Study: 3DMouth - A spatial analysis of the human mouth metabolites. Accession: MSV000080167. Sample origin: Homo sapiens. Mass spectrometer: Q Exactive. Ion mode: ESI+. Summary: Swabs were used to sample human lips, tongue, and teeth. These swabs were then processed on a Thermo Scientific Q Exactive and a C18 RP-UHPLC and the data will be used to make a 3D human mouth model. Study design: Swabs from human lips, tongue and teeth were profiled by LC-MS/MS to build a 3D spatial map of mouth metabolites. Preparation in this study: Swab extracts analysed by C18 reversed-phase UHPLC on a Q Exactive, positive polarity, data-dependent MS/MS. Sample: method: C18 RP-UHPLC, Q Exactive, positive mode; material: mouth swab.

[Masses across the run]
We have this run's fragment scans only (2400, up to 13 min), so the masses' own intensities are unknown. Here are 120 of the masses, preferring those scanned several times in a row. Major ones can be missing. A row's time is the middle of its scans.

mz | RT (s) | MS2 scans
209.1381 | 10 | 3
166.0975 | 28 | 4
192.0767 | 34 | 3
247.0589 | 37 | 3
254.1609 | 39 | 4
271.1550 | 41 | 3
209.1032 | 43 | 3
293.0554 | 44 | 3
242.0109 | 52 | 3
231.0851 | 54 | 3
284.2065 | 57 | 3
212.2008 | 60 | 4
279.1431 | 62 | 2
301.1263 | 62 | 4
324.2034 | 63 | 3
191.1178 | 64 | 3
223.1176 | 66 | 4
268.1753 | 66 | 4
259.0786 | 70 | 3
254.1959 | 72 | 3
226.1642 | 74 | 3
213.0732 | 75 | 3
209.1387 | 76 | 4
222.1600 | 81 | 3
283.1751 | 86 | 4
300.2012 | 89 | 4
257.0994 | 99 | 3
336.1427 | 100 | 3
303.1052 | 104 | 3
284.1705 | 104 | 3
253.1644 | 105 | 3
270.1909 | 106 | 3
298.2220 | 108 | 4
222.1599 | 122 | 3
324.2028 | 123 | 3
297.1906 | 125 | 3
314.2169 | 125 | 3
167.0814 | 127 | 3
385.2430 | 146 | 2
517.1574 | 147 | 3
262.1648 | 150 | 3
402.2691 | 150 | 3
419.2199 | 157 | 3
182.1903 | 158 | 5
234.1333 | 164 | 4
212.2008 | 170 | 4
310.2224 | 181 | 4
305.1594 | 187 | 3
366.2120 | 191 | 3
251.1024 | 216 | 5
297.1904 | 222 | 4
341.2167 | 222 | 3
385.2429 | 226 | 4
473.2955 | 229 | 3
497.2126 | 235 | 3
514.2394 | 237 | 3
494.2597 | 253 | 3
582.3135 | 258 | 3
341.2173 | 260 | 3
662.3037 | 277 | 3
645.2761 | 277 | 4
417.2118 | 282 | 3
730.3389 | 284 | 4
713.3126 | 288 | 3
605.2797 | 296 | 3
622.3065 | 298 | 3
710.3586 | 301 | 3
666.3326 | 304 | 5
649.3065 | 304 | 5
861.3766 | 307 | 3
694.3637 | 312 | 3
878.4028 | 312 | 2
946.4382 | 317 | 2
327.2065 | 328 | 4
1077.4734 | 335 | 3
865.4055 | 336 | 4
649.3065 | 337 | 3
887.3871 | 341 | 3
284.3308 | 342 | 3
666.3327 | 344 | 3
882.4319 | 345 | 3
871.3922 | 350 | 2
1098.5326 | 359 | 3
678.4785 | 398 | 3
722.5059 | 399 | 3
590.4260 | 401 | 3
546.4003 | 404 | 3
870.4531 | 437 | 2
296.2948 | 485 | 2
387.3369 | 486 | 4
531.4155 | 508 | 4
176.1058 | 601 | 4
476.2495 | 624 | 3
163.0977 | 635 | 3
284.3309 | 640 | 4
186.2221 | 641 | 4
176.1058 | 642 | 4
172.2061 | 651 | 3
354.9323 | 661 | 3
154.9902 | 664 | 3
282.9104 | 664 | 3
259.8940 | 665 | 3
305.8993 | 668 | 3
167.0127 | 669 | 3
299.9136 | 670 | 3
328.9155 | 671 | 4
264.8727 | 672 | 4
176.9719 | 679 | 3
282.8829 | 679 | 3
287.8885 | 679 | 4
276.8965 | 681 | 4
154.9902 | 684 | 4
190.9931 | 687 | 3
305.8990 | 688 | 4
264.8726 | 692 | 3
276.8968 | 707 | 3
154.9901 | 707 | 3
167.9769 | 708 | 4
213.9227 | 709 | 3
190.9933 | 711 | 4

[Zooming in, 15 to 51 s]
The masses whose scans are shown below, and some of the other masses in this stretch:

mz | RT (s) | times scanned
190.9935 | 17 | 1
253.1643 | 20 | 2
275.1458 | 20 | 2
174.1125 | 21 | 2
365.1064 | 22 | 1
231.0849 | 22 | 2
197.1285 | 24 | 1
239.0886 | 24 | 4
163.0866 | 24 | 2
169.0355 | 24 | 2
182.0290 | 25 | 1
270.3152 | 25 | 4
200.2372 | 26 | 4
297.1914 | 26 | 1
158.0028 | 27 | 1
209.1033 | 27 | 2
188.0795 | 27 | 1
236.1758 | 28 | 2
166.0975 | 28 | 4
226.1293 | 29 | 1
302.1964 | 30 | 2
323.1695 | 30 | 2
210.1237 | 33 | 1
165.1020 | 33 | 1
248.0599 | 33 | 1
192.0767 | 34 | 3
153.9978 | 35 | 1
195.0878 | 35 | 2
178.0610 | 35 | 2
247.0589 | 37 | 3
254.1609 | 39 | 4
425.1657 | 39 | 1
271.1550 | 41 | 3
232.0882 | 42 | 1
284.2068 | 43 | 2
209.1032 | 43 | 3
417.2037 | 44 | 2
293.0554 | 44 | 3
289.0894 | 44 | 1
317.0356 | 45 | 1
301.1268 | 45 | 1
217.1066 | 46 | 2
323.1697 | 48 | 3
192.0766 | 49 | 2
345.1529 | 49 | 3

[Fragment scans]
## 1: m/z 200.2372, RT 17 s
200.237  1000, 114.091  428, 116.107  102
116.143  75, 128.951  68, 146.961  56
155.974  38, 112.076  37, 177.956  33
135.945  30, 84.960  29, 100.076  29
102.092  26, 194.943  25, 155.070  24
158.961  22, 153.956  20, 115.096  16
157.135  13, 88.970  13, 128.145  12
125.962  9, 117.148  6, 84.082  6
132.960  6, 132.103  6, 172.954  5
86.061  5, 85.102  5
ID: Best ion formula, uncertain: C13H30N+.

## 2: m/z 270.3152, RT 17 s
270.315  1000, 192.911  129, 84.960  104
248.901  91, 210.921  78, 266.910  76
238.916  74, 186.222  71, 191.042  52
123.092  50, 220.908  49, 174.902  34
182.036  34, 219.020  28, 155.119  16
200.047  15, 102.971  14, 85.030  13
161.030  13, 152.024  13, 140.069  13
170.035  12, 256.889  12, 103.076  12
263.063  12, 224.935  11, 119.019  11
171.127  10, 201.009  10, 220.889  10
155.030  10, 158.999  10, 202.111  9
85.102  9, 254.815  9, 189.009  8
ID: Composition C18H40N+; not identified further. This scan alone may not settle the call.

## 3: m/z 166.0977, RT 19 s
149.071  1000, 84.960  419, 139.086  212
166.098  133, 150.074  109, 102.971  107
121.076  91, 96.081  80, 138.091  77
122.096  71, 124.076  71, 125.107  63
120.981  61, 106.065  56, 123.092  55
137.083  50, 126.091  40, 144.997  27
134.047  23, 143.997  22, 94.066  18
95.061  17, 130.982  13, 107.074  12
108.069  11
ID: Likely formula C8H11N3O ([M+H]+, ion C8H12N3O+).
Peaks:
- 96.081 = C6H10N+ (C2H2N2O lost)
- 106.065 = C7H8N+ (CH4N2O lost)
- 121.076 = C7H9N2+ (CH3NO lost)
- 123.092 = C7H11N2+ (HNCO lost)
- 124.076 = C7H10NO+ (CH2N2 lost)
- 126.091 = C7H12NO+ (CN2 lost)
- 139.086 = C7H11N2O+ (HCN lost)
- 149.071 = C8H9N2O+ (NH3 lost)
- 166.098 = C8H12N3O+ (precursor)
Candidates for C8H11N3O [M+H]+, with the chance of each:
- (3-amino-4-methylphenyl)urea, Cc1ccc(NC(N)=O)cc1N 0.17
- (5-amino-2-methylphenyl)urea, Cc1ccc(N)cc1NC(N)=O 0.03
- none of these 0.80

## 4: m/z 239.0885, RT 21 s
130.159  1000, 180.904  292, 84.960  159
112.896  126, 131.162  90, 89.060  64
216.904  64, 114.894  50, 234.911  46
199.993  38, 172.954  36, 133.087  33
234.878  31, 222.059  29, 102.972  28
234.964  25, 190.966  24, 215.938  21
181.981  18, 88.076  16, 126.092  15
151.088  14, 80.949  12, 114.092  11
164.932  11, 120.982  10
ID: Composition C10H16NaO5+; not identified further. Another ion of the same compound would help confirm this. Much of the strong signal is not assigned to this ion.

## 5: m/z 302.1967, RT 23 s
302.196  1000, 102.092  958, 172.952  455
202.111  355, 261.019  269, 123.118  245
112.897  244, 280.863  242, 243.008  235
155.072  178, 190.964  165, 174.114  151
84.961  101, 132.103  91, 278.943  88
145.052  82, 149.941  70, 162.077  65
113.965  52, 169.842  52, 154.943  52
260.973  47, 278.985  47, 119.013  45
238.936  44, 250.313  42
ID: Composition C15H28NO5+; not identified further. This scan alone may not settle the call.

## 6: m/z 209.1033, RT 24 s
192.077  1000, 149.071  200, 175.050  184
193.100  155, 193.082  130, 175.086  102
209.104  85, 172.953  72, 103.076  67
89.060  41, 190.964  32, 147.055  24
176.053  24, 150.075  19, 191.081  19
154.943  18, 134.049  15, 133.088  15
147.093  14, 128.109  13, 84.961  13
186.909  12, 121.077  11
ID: Composition C9H13N4O2+; not identified further.
Peaks:
- 103.076 = C5H11O2+
- 149.071 = C8H9N2O+ (CH4N2O lost)
- 192.077 = C9H10N3O2+ (NH3 lost)
- 209.104 = C9H13N4O2+ (precursor)
Candidates, with the chance of each:
- [3-(carbamoylamino)-4-methylphenyl]urea, Cc1ccc(NC(N)=O)cc1NC(N)=O as [M+H]+ 0.19
- [3-(carbamoylamino)-2-methylphenyl]urea, Cc1c(NC(N)=O)cccc1NC(N)=O as [M+H]+ 0.06
- (3-isocyanato-4-methylphenyl)urea, Cc1ccc(NC(N)=O)cc1N=C=O as [M+NH4]+ 0.05
- none of these 0.70

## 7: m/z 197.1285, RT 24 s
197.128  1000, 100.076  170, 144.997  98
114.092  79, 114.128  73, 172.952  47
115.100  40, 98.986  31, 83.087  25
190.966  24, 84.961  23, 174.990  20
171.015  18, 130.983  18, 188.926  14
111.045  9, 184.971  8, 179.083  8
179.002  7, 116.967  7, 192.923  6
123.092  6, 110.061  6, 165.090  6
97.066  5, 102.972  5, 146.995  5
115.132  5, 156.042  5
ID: Best ion formula, uncertain: C10H17N2O2+.
Peaks:
- 83.087 = C6H11+
- 100.076 = C5H10NO+ (C5H7NO lost)
- 111.045 = C6H7O2+ (C4H10N2 lost)
- 114.092 = C6H12NO+ (C4H5NO lost)
- 114.128 = C7H16N+ (C3HNO2 lost)
- 197.128 = C10H17N2O2+ (precursor)

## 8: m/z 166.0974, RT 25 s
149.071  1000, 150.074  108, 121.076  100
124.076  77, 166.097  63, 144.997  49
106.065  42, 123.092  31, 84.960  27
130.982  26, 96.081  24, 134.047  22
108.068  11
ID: Likely formula C8H11N3O ([M+H]+, ion C8H12N3O+).
Peaks:
- 106.065 = C7H8N+ (CH4N2O lost)
- 121.076 = C7H9N2+ (CH3NO lost)
- 124.076 = C7H10NO+ (CH2N2 lost)
- 149.071 = C8H9N2O+ (NH3 lost)
- 166.097 = C8H12N3O+ (precursor)
Candidates for C8H11N3O [M+H]+, with the chance of each:
- (3-amino-4-methylphenyl)urea, Cc1ccc(NC(N)=O)cc1N 0.25
- (5-amino-2-methylphenyl)urea, Cc1ccc(N)cc1NC(N)=O 0.11
- (3-amino-2-methylphenyl)urea, Cc1c(N)cccc1NC(N)=O 0.03
- none of these 0.61

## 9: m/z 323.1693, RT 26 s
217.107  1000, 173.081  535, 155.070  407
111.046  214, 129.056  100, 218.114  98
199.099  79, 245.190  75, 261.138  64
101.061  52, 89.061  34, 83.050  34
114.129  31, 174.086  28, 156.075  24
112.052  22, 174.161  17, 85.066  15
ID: Composition C14H27O8+; not identified further. Likely class: Fatty Acyls.
Peaks:
- 101.061 = C5H9O2+
- 111.046 = C6H7O2+
- 129.056 = C6H9O3+
- 217.107 = C10H17O5+

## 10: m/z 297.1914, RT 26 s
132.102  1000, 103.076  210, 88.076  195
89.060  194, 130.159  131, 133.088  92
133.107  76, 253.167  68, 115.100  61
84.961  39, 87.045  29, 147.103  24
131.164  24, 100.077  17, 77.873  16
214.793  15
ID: Best ion formula, uncertain: C13H29O7+. Much of the strong signal is not assigned to this ion.

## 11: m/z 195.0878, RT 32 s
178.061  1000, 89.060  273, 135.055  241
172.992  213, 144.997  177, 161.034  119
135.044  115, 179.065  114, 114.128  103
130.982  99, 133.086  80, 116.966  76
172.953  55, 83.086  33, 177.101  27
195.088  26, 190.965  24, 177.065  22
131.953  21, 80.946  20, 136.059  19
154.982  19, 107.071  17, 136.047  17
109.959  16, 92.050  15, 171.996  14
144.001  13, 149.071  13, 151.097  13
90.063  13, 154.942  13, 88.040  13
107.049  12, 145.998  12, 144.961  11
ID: Composition C8H11N4O2+; not identified further.
Peaks:
- 135.055 = C7H7N2O+ (CH4N2O lost)
- 178.061 = C8H8N3O2+ (NH3 lost)
- 195.088 = C8H11N4O2+ (precursor)
Candidates for C8H10N4O2 [M+H]+, with the chance of each:
- [3-(carbamoylamino)phenyl]urea, NC(=O)Nc1cccc(NC(N)=O)c1 0.38
- 3-(2-carbamoylhydrazinyl)benzamide, NC(=O)NNc1cccc(C(N)=O)c1 0.04
- none of these 0.58

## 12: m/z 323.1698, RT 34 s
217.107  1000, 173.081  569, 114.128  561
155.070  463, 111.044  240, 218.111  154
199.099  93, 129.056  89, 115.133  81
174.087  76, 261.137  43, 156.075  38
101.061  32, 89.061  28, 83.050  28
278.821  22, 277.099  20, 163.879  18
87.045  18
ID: Composition C14H27O8+; not identified further. Likely class: Fatty Acyls.
Peaks:
- 111.044 = C6H7O2+
- 129.056 = C6H9O3+
- 217.107 = C10H17O5+
- 261.137 = C12H21O6+ (C2H6O2 lost)

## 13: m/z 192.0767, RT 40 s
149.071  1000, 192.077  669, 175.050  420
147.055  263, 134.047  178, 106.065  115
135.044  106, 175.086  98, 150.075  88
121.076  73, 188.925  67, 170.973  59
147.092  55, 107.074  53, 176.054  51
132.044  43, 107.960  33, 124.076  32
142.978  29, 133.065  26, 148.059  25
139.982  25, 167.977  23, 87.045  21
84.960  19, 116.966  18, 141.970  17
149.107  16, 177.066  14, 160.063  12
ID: Composition C9H10N3O2+; not identified further.
Peaks:
- 106.065 = C7H8N+ (C2H2N2O2 lost)
- 121.076 = C7H9N2+ (C2HNO2 lost)
- 132.044 = C8H6NO+ (CH4N2O lost)
- 135.044 = C8H7O2+ (CH3N3 lost)
- 147.055 = C8H7N2O+ (CH3NO lost)
- 149.071 = C8H9N2O+ (HNCO lost)
- 175.050 = C9H7N2O2+ (NH3 lost)
- 192.077 = C9H10N3O2+ (precursor)

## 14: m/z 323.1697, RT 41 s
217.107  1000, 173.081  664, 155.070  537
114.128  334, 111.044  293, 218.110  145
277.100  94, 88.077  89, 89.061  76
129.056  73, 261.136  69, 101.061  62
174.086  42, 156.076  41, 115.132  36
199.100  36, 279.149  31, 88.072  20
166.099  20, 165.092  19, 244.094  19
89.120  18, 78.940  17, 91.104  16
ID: Composition C14H27O8+; not identified further.
Peaks:
- 89.061 = C4H9O2+
- 101.061 = C5H9O2+
- 111.044 = C6H7O2+
- 129.056 = C6H9O3+
- 217.107 = C10H17O5+
- 261.136 = C12H21O6+ (C2H6O2 lost)

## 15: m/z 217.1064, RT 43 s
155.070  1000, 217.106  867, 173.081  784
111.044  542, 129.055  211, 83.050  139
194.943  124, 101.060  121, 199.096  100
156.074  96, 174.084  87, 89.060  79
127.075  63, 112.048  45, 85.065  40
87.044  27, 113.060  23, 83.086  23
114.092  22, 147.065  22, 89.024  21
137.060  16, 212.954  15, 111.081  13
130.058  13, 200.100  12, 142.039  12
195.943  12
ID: Composition C10H17O5+; not identified further.
Peaks:
- 83.050 = C5H7O+
- 89.060 = C4H9O2+
- 101.060 = C5H9O2+
- 111.044 = C6H7O2+
- 127.075 = C7H11O2+ (C3H6O3 lost)
- 129.055 = C6H9O3+ (C4H8O2 lost)
- 199.096 = C10H15O4+ (H2O lost)
- 217.106 = C10H17O5+ (precursor)

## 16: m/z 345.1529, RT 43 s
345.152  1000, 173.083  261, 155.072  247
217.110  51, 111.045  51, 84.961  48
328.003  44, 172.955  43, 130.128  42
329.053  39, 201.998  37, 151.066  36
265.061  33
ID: Composition C14H26NaO8+; not identified further. Another ion of the same compound would help confirm this.
Peaks:
- 111.045 = C6H7O2+
- 217.110 = C10H17O5+
- 345.152 = C14H26NaO8+ (precursor)

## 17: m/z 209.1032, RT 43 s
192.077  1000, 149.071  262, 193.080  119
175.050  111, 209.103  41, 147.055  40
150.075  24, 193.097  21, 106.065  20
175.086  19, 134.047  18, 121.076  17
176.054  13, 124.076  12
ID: Composition C9H13N4O2+; not identified further.
Peaks:
- 149.071 = C8H9N2O+ (CH4N2O lost)
- 192.077 = C9H10N3O2+ (NH3 lost)
- 209.103 = C9H13N4O2+ (precursor)
Candidates, with the chance of each:
- [3-(carbamoylamino)-4-methylphenyl]urea, Cc1ccc(NC(N)=O)cc1NC(N)=O as [M+H]+ 0.19
- [3-(carbamoylamino)-2-methylphenyl]urea, Cc1c(NC(N)=O)cccc1NC(N)=O as [M+H]+ 0.06
- (3-isocyanato-4-methylphenyl)urea, Cc1ccc(NC(N)=O)cc1N=C=O as [M+NH4]+ 0.05
- none of these 0.70

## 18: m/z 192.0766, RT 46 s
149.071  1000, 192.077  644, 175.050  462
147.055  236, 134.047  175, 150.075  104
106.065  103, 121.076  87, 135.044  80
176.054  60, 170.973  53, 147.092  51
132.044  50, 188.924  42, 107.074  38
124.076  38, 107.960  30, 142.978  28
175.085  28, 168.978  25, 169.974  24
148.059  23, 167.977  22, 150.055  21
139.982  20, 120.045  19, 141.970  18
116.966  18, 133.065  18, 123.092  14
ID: Composition C9H10N3O2+; not identified further.
Peaks:
- 106.065 = C7H8N+ (C2H2N2O2 lost)
- 121.076 = C7H9N2+ (C2HNO2 lost)
- 132.044 = C8H6NO+ (CH4N2O lost)
- 135.044 = C8H7O2+ (CH3N3 lost)
- 147.055 = C8H7N2O+ (CH3NO lost)
- 149.071 = C8H9N2O+ (HNCO lost)
- 175.050 = C9H7N2O2+ (NH3 lost)
- 192.077 = C9H10N3O2+ (precursor)

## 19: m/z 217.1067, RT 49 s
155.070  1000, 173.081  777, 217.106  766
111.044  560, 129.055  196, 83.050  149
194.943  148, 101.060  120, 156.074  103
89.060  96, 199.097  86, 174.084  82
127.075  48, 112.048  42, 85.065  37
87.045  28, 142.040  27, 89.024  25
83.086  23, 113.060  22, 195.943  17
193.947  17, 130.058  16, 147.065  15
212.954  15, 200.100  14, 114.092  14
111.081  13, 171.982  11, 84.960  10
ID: Composition C10H17O5+; not identified further. Possibly formed in the source.
Peaks:
- 83.050 = C5H7O+
- 89.060 = C4H9O2+
- 101.060 = C5H9O2+
- 111.044 = C6H7O2+
- 127.075 = C7H11O2+ (C3H6O3 lost)
- 129.055 = C6H9O3+ (C4H8O2 lost)
- 199.097 = C10H15O4+ (H2O lost)
- 217.106 = C10H17O5+ (precursor)

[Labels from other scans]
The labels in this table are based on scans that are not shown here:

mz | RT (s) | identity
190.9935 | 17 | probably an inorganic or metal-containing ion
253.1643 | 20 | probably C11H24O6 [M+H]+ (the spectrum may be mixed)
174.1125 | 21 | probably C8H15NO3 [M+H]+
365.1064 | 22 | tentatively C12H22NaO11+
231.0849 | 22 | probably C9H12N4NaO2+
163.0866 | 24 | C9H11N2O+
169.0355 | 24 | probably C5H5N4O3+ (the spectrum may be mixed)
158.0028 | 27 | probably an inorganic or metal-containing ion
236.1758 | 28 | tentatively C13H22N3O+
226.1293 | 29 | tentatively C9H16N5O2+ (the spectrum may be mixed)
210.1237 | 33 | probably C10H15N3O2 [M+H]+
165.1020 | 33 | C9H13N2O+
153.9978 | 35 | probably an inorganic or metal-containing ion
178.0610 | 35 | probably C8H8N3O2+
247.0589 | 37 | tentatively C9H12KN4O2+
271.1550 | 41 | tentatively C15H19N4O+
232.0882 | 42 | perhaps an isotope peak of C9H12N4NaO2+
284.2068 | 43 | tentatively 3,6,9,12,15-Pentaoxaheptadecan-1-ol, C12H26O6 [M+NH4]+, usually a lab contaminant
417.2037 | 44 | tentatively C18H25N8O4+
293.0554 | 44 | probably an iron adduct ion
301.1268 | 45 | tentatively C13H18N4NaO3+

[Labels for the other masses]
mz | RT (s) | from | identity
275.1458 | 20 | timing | probably [M+Na]+ of the molecule that gives 253.1643 (C11H24O6)
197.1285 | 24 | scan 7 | tentatively C10H17N2O2+
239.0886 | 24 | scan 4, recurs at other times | probably C10H16NaO5+ (the spectrum may be mixed) (perhaps background, or a peak's tail)
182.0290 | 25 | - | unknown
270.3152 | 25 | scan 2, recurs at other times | probably C18H40N+ (perhaps background, or a peak's tail)
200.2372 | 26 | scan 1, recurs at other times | tentatively C13H30N+ (perhaps background, or a peak's tail)
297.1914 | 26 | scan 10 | tentatively C13H29O7+ (the spectrum may be mixed)
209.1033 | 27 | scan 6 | C9H13N4O2+
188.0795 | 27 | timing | probably [M+Na]+ of the molecule that gives 166.0975 (C8H11N3O)
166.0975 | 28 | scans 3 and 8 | probably C8H11N3O [M+H]+
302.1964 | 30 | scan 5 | probably C15H28NO5+
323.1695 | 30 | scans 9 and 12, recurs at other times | C14H27O8+ (perhaps background, or a peak's tail)
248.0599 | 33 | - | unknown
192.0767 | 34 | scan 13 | C9H10N3O2+
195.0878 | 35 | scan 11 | C8H11N4O2+
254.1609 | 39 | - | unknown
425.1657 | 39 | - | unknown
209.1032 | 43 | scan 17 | C9H13N4O2+
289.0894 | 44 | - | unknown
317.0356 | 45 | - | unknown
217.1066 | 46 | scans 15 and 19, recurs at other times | C10H17O5+ (perhaps background, or a peak's tail)
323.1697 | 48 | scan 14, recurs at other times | C14H27O8+ (perhaps background, or a peak's tail)
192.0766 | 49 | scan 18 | C9H10N3O2+
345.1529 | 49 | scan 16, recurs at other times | probably C14H26NaO8+ (perhaps background, or a peak's tail)

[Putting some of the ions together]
- At 20 s, 2 masses probably come from one molecule, C11H24O6: 253.1643 [M+H]+ and 275.1458 [M+Na]+.
- At 28 s, 2 masses probably come from one molecule, C8H11N3O: 166.0975 [M+H]+ and 188.0795 [M+Na]+.